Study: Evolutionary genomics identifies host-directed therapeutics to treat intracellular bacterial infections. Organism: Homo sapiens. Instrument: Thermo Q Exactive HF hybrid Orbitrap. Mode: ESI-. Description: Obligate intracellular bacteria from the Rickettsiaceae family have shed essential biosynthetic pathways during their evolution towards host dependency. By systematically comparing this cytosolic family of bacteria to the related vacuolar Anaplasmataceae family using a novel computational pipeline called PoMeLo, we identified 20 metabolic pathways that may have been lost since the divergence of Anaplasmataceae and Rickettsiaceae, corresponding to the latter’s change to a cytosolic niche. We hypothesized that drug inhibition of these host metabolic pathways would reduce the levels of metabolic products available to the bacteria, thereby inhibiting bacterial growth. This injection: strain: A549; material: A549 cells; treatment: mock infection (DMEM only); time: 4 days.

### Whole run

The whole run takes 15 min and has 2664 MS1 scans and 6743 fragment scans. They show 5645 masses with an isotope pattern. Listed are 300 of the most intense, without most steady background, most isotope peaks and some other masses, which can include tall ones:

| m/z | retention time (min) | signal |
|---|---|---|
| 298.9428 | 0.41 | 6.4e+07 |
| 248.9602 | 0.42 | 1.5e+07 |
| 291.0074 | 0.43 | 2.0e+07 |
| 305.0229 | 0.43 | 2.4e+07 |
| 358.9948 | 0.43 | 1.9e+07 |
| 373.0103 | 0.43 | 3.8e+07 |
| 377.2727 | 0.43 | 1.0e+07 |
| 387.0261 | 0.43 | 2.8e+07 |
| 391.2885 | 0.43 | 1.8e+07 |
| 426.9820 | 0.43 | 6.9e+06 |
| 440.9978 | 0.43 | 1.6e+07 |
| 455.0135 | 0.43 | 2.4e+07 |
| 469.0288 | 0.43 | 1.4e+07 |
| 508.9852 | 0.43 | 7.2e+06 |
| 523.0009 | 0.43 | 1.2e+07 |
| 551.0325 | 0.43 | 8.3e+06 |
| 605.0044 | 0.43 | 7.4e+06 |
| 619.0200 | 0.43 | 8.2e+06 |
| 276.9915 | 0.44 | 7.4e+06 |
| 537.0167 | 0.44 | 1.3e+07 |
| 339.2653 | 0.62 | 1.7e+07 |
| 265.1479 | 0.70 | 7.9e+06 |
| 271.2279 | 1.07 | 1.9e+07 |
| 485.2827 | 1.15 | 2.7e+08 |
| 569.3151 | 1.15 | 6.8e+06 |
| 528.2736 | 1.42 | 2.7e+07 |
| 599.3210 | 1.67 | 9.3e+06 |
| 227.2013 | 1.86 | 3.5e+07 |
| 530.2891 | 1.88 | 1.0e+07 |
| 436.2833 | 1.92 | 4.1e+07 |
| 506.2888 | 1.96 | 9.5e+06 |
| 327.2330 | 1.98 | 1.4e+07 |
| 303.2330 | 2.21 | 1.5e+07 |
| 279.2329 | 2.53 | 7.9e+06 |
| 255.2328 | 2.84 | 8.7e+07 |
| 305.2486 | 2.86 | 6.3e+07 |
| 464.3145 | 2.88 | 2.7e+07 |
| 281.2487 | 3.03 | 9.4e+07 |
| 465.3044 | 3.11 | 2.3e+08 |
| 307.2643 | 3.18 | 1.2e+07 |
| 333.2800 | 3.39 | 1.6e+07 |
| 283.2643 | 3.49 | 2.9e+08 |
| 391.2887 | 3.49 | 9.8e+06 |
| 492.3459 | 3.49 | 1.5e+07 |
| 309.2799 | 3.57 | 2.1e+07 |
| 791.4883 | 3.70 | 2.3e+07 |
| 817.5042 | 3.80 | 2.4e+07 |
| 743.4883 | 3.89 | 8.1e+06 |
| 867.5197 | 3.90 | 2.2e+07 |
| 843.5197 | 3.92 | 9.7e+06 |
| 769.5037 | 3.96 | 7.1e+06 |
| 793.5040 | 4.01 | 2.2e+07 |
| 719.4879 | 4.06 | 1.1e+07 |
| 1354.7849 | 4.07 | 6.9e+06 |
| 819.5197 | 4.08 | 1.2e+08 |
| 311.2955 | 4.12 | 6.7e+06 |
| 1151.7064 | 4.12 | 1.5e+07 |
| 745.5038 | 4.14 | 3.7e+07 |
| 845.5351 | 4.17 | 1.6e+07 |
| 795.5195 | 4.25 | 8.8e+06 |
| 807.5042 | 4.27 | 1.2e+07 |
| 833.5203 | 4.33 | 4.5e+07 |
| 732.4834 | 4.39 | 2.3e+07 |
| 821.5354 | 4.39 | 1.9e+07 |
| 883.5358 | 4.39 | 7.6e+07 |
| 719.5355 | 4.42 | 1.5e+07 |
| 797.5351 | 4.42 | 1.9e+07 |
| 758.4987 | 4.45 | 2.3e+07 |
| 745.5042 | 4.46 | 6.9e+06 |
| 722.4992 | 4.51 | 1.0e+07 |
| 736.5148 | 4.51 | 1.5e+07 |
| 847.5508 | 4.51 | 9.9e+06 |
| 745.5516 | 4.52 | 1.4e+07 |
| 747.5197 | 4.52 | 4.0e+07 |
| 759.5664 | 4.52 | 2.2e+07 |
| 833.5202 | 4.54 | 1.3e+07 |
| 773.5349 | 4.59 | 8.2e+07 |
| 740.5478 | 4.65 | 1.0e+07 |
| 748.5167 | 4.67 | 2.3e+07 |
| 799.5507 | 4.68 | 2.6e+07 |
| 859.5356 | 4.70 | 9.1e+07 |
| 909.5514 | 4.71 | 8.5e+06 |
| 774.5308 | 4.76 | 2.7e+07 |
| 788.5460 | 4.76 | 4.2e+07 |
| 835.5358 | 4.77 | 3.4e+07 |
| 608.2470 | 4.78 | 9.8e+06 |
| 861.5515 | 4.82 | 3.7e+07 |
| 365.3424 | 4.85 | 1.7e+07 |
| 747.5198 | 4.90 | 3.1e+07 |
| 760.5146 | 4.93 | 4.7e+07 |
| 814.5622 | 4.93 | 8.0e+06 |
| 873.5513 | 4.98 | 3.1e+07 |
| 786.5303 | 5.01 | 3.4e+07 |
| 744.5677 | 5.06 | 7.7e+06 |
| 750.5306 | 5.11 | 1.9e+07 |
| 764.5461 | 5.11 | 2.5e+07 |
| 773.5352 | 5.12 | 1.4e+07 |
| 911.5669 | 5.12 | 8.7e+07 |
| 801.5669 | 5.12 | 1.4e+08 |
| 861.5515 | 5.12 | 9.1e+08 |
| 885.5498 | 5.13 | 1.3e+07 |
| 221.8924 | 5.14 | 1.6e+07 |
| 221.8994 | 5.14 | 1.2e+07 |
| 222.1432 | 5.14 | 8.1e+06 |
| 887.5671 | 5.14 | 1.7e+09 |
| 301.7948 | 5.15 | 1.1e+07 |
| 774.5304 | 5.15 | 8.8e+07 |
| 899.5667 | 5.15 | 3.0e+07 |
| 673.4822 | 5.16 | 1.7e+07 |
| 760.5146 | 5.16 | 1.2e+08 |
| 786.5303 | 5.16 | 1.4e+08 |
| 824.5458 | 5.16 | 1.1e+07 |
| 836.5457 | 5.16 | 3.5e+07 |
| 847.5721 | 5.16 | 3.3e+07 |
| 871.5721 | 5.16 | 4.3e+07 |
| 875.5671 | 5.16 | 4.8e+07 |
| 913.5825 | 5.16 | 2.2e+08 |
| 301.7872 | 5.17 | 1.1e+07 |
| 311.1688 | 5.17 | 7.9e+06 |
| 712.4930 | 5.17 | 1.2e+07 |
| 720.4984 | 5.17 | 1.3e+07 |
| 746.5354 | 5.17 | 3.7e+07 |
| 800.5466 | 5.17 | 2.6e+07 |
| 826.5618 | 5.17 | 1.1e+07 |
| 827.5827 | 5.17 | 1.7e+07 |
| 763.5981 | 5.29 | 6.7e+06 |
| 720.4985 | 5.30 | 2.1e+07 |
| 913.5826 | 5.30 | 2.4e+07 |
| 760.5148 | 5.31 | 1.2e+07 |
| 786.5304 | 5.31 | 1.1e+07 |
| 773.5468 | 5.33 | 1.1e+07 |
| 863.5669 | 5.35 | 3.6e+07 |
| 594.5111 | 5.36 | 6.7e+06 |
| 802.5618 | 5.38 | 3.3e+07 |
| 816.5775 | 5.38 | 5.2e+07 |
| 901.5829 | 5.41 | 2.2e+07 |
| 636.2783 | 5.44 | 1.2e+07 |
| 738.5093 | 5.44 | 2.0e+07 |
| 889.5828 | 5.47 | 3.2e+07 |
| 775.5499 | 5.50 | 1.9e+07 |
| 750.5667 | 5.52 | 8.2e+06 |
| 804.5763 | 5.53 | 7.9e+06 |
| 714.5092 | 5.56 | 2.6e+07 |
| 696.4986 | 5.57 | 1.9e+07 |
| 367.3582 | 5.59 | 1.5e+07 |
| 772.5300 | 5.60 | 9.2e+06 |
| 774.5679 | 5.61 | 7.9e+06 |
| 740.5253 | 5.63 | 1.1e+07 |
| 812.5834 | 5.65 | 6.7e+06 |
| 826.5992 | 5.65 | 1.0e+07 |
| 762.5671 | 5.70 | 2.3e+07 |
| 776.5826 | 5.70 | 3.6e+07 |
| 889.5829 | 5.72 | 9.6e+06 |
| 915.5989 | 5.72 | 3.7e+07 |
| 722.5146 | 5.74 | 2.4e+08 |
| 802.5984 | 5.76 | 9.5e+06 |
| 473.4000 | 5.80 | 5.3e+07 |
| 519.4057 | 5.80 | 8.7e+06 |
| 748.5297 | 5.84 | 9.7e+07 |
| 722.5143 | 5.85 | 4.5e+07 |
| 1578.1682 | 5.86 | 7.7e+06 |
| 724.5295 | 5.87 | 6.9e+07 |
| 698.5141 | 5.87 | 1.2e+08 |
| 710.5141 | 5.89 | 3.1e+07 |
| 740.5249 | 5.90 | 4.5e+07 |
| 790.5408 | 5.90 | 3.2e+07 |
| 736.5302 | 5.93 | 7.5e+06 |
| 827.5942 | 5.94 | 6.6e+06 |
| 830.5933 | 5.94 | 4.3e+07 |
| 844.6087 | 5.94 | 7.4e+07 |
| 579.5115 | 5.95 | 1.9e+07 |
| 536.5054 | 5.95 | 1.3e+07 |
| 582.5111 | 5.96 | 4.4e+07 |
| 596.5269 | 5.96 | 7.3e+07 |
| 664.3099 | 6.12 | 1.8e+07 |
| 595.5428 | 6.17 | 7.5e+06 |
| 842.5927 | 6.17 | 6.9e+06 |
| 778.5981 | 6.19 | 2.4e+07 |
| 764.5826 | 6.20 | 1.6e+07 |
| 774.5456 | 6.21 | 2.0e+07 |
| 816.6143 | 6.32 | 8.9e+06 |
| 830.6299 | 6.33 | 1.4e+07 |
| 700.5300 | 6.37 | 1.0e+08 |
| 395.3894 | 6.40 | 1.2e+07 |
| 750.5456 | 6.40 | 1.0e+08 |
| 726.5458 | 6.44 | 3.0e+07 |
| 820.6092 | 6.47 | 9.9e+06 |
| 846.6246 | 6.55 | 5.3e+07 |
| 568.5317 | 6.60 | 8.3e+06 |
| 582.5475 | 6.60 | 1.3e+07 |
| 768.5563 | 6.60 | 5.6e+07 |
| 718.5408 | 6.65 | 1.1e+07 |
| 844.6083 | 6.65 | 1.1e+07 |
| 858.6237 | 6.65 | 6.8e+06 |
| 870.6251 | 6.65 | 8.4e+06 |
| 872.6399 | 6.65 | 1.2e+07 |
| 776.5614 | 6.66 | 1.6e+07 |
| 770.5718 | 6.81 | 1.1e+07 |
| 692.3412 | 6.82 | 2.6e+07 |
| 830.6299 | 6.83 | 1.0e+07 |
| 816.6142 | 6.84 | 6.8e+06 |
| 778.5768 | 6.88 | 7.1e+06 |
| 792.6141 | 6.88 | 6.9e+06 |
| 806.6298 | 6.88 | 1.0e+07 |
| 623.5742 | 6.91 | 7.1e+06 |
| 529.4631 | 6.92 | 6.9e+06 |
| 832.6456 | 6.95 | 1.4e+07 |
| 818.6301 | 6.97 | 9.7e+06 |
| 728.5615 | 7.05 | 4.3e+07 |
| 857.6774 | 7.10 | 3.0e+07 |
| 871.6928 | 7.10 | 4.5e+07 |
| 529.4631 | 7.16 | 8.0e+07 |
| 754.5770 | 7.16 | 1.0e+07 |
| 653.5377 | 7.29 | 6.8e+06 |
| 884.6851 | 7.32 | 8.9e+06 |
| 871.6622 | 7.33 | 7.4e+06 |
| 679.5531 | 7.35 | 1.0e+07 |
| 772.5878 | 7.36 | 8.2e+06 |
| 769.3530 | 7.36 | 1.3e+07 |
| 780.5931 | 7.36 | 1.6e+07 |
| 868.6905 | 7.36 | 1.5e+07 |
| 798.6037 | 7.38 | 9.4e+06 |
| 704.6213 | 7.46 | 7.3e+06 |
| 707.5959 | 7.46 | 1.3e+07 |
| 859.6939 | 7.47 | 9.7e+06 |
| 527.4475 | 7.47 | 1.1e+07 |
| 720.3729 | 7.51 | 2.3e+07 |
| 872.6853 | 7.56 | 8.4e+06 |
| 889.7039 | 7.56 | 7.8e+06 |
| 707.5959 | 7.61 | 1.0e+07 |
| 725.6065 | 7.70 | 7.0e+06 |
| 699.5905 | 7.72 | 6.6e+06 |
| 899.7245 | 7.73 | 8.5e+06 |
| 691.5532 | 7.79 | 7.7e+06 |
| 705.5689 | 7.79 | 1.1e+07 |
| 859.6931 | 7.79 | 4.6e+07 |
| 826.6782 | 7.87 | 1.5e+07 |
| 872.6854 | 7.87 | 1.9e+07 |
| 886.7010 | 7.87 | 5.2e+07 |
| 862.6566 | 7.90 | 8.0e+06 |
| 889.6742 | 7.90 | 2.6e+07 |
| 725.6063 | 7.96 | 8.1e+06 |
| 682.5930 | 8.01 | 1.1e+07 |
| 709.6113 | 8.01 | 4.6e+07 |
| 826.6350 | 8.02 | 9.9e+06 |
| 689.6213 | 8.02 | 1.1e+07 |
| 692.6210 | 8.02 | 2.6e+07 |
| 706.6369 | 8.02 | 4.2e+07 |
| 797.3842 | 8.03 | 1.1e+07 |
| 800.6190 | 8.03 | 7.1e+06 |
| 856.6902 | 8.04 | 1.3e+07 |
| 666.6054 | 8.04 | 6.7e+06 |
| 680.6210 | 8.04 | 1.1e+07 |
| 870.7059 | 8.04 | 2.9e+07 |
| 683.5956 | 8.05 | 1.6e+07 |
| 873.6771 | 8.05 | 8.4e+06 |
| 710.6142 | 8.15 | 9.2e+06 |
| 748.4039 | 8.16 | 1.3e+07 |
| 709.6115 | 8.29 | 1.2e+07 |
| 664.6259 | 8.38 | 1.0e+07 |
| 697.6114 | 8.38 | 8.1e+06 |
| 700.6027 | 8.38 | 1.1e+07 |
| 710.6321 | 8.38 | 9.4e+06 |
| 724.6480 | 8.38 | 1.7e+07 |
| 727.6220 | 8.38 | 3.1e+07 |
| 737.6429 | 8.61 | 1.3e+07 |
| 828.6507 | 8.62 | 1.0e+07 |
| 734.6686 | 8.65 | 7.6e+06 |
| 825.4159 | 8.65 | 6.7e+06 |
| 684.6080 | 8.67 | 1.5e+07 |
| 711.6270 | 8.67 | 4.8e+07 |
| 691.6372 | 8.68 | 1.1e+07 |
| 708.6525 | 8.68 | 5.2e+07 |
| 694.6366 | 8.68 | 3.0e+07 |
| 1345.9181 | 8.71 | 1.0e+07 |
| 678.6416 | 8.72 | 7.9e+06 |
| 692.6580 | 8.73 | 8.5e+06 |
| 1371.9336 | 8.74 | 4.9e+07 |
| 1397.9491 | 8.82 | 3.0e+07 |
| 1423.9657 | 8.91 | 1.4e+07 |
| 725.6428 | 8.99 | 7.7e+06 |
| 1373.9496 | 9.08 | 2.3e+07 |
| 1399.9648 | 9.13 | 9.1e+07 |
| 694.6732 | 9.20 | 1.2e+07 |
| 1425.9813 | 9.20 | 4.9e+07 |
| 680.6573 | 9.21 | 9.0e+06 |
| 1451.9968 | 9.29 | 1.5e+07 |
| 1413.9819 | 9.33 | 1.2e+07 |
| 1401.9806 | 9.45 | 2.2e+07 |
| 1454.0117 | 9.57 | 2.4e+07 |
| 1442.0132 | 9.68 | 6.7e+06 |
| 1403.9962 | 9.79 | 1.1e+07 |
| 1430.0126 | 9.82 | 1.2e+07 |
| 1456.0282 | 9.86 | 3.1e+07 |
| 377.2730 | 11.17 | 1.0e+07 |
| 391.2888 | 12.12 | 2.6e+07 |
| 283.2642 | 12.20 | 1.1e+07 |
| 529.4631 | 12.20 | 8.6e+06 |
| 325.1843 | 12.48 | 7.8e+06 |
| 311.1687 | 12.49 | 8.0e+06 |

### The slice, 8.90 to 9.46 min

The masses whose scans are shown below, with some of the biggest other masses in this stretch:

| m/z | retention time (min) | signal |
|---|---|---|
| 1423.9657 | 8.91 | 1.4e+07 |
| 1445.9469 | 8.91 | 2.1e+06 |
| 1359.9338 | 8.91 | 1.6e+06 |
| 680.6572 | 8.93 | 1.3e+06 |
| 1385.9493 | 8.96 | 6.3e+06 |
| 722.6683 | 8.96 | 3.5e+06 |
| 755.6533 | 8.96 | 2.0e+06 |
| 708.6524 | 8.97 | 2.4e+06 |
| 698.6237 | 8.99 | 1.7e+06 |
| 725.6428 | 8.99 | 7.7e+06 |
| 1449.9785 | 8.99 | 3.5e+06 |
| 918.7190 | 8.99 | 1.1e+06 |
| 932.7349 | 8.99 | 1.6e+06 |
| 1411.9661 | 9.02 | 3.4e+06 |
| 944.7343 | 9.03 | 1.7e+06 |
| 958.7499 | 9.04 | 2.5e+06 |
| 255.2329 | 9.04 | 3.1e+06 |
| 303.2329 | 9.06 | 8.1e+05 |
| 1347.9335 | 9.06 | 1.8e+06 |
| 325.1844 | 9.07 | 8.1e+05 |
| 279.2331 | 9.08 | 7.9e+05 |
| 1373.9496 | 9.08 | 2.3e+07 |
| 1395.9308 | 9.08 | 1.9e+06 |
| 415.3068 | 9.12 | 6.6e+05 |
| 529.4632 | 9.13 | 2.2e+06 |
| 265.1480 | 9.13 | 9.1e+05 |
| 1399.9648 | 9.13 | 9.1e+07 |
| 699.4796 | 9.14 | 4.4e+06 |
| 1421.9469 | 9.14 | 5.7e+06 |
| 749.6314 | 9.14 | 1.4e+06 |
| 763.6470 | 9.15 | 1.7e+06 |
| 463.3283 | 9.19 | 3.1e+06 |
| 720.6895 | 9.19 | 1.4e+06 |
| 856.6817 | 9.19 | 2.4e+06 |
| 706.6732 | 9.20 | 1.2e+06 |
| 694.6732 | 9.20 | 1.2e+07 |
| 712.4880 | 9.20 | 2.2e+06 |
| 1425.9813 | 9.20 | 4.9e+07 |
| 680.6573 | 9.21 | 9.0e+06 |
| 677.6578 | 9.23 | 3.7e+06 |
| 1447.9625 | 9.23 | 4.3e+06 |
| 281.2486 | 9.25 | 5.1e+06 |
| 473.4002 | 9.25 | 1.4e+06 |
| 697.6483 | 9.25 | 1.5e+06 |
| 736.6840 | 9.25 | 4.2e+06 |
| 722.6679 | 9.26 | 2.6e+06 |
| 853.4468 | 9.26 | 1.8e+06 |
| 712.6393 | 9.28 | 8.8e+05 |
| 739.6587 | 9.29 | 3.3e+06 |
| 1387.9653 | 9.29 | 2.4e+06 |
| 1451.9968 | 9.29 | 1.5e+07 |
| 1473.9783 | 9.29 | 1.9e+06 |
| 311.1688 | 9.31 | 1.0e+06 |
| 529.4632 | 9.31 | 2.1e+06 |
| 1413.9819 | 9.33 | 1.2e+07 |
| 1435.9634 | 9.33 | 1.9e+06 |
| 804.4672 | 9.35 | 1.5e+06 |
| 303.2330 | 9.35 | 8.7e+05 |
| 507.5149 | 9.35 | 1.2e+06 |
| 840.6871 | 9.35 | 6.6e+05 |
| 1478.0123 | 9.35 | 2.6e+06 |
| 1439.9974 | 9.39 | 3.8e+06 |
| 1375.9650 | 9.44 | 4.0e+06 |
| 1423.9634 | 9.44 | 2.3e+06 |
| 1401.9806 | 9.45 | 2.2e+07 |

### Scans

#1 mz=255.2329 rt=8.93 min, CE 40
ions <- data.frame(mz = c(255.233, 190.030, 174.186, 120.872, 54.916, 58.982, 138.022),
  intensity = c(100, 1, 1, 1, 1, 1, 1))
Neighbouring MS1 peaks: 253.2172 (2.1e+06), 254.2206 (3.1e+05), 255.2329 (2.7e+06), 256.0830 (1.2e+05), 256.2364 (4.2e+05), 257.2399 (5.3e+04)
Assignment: Tentative composition C16H31O2-. This scan alone may not settle the call.

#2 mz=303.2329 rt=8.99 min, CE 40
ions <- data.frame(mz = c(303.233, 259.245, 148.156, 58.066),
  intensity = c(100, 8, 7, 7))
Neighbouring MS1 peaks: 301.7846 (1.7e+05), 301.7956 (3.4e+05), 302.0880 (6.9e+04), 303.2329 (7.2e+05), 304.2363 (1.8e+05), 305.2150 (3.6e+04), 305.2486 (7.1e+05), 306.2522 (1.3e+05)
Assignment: Tentative composition C20H31O2-. This scan alone may not settle the call.

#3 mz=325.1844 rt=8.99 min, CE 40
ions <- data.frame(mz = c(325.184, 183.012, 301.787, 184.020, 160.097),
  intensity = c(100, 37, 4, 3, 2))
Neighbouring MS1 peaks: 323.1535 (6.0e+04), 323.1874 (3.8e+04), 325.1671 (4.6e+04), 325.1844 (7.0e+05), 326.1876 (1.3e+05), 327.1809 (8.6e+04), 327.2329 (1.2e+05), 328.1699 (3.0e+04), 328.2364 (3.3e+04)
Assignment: C18H29O3S-; most likely C18H30O3S as [M-H]-. No structure assigned. Class: Benzene and substituted derivatives. This scan alone may not settle the call.
Peak assignments: m/z 183.012 C8H7O3S- (loss of C10H22); m/z 325.184 precursor
Possible structures for C18H30O3S [M-H]- (probability): 4-dodecan-3-ylbenzenesulfonic acid, CCCCCCCCCC(CC)c1ccc(S(=O)(=O)O)cc1 (0.16); 4-dodecan-6-ylbenzenesulfonic acid, CCCCCCC(CCCCC)c1ccc(S(=O)(=O)O)cc1 (0.11); 4-dodecan-2-ylbenzenesulfonic acid, CCCCCCCCCCC(C)c1ccc(S(=O)(=O)O)cc1 (0.06); Dodecylbenzenesulfonic acid, CCCCCCCCCCCCc1ccc(S(=O)(=O)O)cc1 (0.05); not listed (0.62)

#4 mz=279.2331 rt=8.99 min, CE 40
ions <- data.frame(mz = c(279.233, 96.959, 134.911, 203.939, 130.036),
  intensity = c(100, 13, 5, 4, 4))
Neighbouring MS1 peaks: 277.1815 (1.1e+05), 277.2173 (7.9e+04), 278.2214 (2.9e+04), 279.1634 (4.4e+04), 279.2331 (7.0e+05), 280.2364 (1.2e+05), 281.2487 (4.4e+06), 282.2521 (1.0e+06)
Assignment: Tentative composition C18H31O2-. This scan alone may not settle the call.

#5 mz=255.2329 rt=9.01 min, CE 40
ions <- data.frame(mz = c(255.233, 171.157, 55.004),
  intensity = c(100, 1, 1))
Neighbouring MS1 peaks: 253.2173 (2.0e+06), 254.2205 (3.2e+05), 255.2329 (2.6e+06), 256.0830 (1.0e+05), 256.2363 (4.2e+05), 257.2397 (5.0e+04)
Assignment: Tentative composition C16H31O2-. This scan alone may not settle the call.

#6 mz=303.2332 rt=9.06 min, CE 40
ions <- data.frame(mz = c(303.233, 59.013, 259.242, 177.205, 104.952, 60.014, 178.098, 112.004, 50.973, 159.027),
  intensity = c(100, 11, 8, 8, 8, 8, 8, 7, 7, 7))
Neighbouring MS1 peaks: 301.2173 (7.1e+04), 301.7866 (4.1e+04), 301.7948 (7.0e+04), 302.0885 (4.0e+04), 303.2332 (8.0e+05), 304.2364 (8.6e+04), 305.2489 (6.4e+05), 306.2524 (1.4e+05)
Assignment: The ion is C20H31O2-. This scan alone may not settle the call.

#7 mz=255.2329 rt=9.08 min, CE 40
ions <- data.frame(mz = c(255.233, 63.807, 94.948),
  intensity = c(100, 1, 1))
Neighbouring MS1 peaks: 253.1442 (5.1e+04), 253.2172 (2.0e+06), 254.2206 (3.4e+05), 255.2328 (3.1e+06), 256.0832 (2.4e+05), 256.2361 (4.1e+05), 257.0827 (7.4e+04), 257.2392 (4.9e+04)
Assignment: Tentative composition C16H31O2-. This scan alone may not settle the call.

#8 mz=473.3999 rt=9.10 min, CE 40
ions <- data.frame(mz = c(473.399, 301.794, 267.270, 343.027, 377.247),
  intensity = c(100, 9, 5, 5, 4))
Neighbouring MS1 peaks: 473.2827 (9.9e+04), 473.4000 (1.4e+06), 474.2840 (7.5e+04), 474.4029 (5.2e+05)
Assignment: Tentative composition C31H53O3-. This scan alone may not settle the call.

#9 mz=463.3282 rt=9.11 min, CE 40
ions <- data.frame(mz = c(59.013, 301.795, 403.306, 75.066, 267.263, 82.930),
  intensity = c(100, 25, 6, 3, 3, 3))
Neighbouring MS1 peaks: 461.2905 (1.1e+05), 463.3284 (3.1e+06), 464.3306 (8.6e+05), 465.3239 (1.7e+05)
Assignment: Tentative composition C24H47O8-. This scan alone may not settle the call.

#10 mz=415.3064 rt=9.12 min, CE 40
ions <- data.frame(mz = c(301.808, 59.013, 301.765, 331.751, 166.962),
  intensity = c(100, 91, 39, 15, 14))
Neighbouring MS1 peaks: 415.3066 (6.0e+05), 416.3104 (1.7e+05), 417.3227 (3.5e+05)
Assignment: Tentative composition C23H43O6-. This scan alone may not settle the call. Some main peaks are unassigned, so the spectrum may be mixed.

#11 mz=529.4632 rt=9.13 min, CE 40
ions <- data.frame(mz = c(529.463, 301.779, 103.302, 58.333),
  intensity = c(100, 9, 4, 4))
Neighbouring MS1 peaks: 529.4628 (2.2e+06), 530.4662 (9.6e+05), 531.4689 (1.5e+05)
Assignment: Tentative composition C35H61O3-. This scan alone may not settle the call.

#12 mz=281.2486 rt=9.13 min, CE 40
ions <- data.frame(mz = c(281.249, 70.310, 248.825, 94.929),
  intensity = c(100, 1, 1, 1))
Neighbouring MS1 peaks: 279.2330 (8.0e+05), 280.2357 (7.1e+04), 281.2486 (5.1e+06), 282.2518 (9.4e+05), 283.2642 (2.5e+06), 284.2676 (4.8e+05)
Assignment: Tentative composition C18H33O2-. This scan alone may not settle the call.

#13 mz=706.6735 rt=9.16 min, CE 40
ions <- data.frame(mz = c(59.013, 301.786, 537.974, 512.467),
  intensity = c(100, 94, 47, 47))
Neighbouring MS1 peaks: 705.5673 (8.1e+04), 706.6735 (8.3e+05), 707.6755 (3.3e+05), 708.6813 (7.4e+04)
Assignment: Tentative composition C45H88NO4-. This ion alone may not settle the call.

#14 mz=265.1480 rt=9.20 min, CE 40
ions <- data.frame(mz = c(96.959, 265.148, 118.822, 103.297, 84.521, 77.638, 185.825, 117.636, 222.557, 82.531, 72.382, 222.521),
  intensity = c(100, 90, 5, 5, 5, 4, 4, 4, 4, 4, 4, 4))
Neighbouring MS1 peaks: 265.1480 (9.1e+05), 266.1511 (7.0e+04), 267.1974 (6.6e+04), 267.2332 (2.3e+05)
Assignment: [M-H]- of C12H26O4S; a weak lead is Dodecyl sulfate, CCCCCCCCCCCCOS(=O)(=O)O or something close to it. Class: Organic sulfuric acids and derivatives. This scan alone may not settle the call.
Peak assignments: m/z 96.959 HO4S- (loss of C12H24); m/z 265.148 precursor

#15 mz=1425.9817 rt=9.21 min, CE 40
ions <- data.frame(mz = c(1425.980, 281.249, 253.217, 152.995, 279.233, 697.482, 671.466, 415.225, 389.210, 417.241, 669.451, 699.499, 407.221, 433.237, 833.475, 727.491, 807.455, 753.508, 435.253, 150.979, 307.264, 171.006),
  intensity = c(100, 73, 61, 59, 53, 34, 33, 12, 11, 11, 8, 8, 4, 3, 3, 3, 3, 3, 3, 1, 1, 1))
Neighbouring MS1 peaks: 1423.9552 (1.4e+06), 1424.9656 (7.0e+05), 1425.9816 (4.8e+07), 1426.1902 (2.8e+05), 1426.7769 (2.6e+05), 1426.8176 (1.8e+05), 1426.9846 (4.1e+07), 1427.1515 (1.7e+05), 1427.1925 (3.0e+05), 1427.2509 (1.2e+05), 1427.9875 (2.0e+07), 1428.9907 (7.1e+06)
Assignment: Tentative composition C79H143O17P2-.
Peak assignments: m/z 152.995 C3H6O5P-; m/z 253.217 C16H29O2-; m/z 279.233 C18H31O2-; m/z 281.249 C18H33O2-; m/z 389.210 C19H34O6P-; m/z 407.221 C26H31O4-; m/z 415.225 C21H36O6P-; m/z 417.241 C21H38O6P-; m/z 1425.980 precursor

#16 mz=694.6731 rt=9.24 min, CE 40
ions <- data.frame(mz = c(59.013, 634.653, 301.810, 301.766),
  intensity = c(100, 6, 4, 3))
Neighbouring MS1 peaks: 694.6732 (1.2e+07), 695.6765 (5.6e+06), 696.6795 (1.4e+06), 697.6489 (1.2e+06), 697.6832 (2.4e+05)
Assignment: Tentative composition C44H88NO4-. This scan alone may not settle the call.

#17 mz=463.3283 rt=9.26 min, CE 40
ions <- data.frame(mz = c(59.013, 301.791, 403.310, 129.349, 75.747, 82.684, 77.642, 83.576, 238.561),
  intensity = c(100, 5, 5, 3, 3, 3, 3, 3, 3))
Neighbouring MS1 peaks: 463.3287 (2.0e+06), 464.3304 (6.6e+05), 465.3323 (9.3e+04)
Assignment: Tentative composition C24H47O8-. This scan alone may not settle the call.

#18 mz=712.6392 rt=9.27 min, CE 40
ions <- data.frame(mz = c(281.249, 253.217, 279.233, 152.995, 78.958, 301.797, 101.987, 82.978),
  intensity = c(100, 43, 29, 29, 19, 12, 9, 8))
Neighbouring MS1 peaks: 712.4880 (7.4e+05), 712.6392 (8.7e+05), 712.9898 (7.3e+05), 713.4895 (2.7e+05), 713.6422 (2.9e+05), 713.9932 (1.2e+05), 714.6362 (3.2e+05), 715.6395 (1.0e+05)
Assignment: Ranked ion formulas (unconfirmed): C44H87ClNO3- 0.44. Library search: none. The spectrum may be mixed.

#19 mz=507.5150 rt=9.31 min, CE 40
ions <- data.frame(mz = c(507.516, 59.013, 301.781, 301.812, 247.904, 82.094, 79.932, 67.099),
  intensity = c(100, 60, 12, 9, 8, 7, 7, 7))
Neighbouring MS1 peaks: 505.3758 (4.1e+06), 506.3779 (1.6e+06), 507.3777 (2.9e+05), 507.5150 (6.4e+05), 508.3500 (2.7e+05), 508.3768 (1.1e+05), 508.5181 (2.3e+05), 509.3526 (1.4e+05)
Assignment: Tentative composition C34H67O2-. This scan alone may not settle the call.

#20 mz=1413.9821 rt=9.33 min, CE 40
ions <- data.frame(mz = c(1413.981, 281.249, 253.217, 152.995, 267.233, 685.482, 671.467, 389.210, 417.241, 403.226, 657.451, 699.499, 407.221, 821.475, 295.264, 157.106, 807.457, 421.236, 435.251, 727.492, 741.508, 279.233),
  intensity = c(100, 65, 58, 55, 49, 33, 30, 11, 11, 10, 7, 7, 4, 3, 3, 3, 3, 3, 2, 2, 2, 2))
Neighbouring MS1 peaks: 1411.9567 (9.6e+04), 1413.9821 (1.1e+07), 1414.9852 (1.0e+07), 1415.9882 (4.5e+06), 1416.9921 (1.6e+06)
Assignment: Tentatively the lipid CL 69:4 (C78H144O17P2, [M-H]-). This scan alone may not settle the call.
Peak assignments: m/z 152.995 C3H6O5P-; m/z 253.217 C16H29O2-; m/z 267.233 C17H31O2-; m/z 281.249 C18H33O2-; m/z 295.264 C19H35O2-; m/z 389.210 C26H29O3-; m/z 403.226 C20H36O6P-; m/z 417.241 C21H38O6P-; m/z 421.236 C20H38O7P-; m/z 1413.981 precursor

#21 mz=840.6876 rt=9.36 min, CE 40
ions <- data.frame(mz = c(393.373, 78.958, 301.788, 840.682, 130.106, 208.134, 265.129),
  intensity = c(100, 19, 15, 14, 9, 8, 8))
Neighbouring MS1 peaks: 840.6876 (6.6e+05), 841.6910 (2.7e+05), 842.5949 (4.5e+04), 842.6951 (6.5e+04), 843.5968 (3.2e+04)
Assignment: Tentative composition C49H95NO7P-. This scan alone may not settle the call.
Peak assignments: m/z 78.958 O3P-; m/z 208.134 C12H18NO2-; m/z 393.373 C26H49O2-; m/z 840.682 precursor

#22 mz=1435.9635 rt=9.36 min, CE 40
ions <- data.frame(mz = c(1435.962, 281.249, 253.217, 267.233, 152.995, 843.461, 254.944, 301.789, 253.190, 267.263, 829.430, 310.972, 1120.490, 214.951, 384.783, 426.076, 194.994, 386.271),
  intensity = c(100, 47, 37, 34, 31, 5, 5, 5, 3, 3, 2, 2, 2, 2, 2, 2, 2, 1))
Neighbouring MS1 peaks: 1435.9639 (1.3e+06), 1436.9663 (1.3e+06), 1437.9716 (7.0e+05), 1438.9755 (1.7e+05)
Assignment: Comes out with scan 20, and together they fit one molecule, C78H144O17P2, as [M-H]- there and [M+Na-2H]- here. The ion is then C78H142NaO17P2-.
Peak assignments: m/z 214.951 C3H5O7P2-; m/z 253.217 C16H29O2-; m/z 254.944 C3H6NaO8P2-; m/z 267.233 C17H31O2-; m/z 281.249 C18H33O2-; m/z 1435.962 precursor

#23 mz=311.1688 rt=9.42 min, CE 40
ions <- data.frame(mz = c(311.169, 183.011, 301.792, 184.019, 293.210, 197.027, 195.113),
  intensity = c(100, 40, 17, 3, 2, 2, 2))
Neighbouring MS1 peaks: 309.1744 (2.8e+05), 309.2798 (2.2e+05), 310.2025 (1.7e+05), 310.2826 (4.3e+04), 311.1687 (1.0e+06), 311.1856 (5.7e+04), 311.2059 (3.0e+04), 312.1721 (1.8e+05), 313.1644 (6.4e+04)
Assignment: C17H27O3S-; most likely C17H28O3S as [M-H]-. No structure assigned. Class: Benzene and substituted derivatives. This scan alone may not settle the call.
Peak assignments: m/z 183.011 C8H7O3S- (loss of C9H20); m/z 197.027 C9H9O3S- (loss of C8H18); m/z 311.169 precursor
Possible structures for C17H28O3S [M-H]- (probability): 4-undecylbenzenesulfonic acid, CCCCCCCCCCCc1ccc(S(=O)(=O)O)cc1 (0.43); 4-undecan-3-ylbenzenesulfonic acid, CCCCCCCCC(CC)c1ccc(S(=O)(=O)O)cc1 (0.03); not listed (0.54)

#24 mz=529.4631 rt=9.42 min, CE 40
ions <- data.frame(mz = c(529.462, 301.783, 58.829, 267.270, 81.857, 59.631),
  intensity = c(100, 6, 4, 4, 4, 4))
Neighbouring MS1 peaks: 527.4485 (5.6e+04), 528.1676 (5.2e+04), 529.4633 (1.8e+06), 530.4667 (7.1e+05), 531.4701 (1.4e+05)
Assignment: Tentative composition C35H61O3-.

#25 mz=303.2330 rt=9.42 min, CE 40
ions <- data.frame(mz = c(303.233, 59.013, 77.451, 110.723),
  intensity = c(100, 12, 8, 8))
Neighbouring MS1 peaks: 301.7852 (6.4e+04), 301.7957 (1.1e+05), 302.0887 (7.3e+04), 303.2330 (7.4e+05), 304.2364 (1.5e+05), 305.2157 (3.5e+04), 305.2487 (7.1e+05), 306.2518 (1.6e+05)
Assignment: The ion is C20H31O2-. This scan alone may not settle the call.

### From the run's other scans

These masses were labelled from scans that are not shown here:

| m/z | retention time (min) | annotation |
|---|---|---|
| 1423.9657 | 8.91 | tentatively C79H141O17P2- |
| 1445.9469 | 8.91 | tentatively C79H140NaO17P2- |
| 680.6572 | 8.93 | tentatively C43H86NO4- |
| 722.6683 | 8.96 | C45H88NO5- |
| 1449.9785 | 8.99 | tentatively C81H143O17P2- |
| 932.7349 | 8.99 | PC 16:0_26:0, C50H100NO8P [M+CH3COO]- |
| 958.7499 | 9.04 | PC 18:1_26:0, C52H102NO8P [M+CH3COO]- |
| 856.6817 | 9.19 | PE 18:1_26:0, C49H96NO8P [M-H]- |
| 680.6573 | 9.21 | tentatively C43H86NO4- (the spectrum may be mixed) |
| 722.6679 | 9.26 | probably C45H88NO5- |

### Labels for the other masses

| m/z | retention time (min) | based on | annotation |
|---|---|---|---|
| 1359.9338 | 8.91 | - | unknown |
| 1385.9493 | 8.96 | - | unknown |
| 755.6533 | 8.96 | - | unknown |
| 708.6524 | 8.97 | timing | probably [M+HCOO]- of the molecule that gives 722.6683 (C43H85NO3) |
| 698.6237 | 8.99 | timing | probably [M+Cl]- of the molecule that gives 722.6683 (C43H85NO3) |
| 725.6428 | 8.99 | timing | probably [M+NO3]- of the molecule that gives 722.6683 (C43H85NO3) |
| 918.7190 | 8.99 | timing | probably [M+HCOO]- of the molecule that gives 932.7349 (PC 16:0_26:0) |
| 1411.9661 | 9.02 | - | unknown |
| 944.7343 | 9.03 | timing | probably [M+HCOO]- of the molecule that gives 958.7499 (PC 18:1_26:0) |
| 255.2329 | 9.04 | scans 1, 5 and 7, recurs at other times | tentatively C16H31O2- (perhaps background, or a peak's tail) |
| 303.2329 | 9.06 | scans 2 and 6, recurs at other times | tentatively C20H31O2- (perhaps background, or a peak's tail) |
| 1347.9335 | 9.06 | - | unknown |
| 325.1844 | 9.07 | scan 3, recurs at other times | probably C18H30O3S [M-H]- (perhaps background, or a peak's tail) |
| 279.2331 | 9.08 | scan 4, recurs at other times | tentatively C18H31O2- (perhaps background, or a peak's tail) |
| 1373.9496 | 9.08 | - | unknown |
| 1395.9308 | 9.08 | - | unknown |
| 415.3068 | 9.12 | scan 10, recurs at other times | tentatively C23H43O6- (the spectrum may be mixed) (perhaps background, or a peak's tail) |
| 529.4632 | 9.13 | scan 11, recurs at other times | tentatively C35H61O3- (perhaps background, or a peak's tail) |
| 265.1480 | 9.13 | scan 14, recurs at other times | tentatively Dodecyl sulfate or an isomer, C12H26O4S [M-H]-, usually a lab contaminant (perhaps background, or a peak's tail) |
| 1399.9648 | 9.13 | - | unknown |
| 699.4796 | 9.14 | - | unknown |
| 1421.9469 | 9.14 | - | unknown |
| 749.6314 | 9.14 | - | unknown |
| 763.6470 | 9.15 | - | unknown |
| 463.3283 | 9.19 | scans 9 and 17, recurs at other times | tentatively C24H47O8- (perhaps background, or a peak's tail) |
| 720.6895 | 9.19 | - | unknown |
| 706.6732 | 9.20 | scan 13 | tentatively C45H88NO4- |
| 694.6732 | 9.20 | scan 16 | tentatively C44H88NO4- |
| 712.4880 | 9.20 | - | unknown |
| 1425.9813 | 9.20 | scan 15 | tentatively C79H143O17P2- |
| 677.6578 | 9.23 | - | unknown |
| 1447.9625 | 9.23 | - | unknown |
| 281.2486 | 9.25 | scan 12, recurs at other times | tentatively C18H33O2- (perhaps background, or a peak's tail) |
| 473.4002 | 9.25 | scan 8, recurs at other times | tentatively C31H53O3- (perhaps background, or a peak's tail) |
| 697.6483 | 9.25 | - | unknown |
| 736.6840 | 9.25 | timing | probably [M+CH3COO]- of the molecule that gives 722.6679 (C44H87NO3) |
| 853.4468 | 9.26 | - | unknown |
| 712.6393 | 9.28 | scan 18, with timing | probably [M+Cl]- of the molecule that gives 722.6679 (C44H87NO3) |
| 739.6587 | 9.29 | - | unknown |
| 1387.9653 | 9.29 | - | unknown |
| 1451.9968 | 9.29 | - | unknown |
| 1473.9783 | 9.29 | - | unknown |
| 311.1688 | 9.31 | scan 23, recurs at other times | probably C17H28O3S [M-H]- (perhaps background, or a peak's tail) |
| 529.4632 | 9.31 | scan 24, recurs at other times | tentatively C35H61O3- (perhaps background, or a peak's tail) |
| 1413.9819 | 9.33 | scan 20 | tentatively CL 69:4, C78H144O17P2 [M-H]- |
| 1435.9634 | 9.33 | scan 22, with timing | probably [M+Na-2H]- of the molecule that gives 1413.9819 (tentatively CL 69:4) |
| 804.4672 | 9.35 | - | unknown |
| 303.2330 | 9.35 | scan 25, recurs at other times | probably C20H31O2- (perhaps background, or a peak's tail) |
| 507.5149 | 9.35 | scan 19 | tentatively C34H67O2- |
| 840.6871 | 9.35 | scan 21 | tentatively C49H95NO7P- |
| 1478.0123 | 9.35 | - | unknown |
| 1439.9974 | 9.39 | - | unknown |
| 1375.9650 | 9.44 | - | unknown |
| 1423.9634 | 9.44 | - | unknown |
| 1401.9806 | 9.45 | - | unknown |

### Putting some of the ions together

- At 8.96 min, 4 masses probably come from one molecule, C43H85NO3: 722.6683 [M+CH3COO]-, 708.6524 [M+HCOO]-, 698.6237 [M+Cl]- and 725.6428 [M+NO3]-.
- At 8.99 min, 2 masses probably come from one molecule, PC 16:0_26:0 (C50H100NO8P): 932.7349 [M+CH3COO]- and 918.7190 [M+HCOO]-.
- At 9.04 min, 2 masses probably come from one molecule, PC 18:1_26:0 (C52H102NO8P): 958.7499 [M+CH3COO]- and 944.7343 [M+HCOO]-.
- At 9.26 min, 3 masses probably come from one molecule, C44H87NO3: 722.6679 [M+HCOO]-, 736.6840 [M+CH3COO]- and 712.6393 [M+Cl]-.
- At 9.33 min, 2 masses probably come from one molecule, tentatively CL 69:4 (C78H144O17P2): 1413.9819 [M-H]- and 1435.9634 [M+Na-2H]-.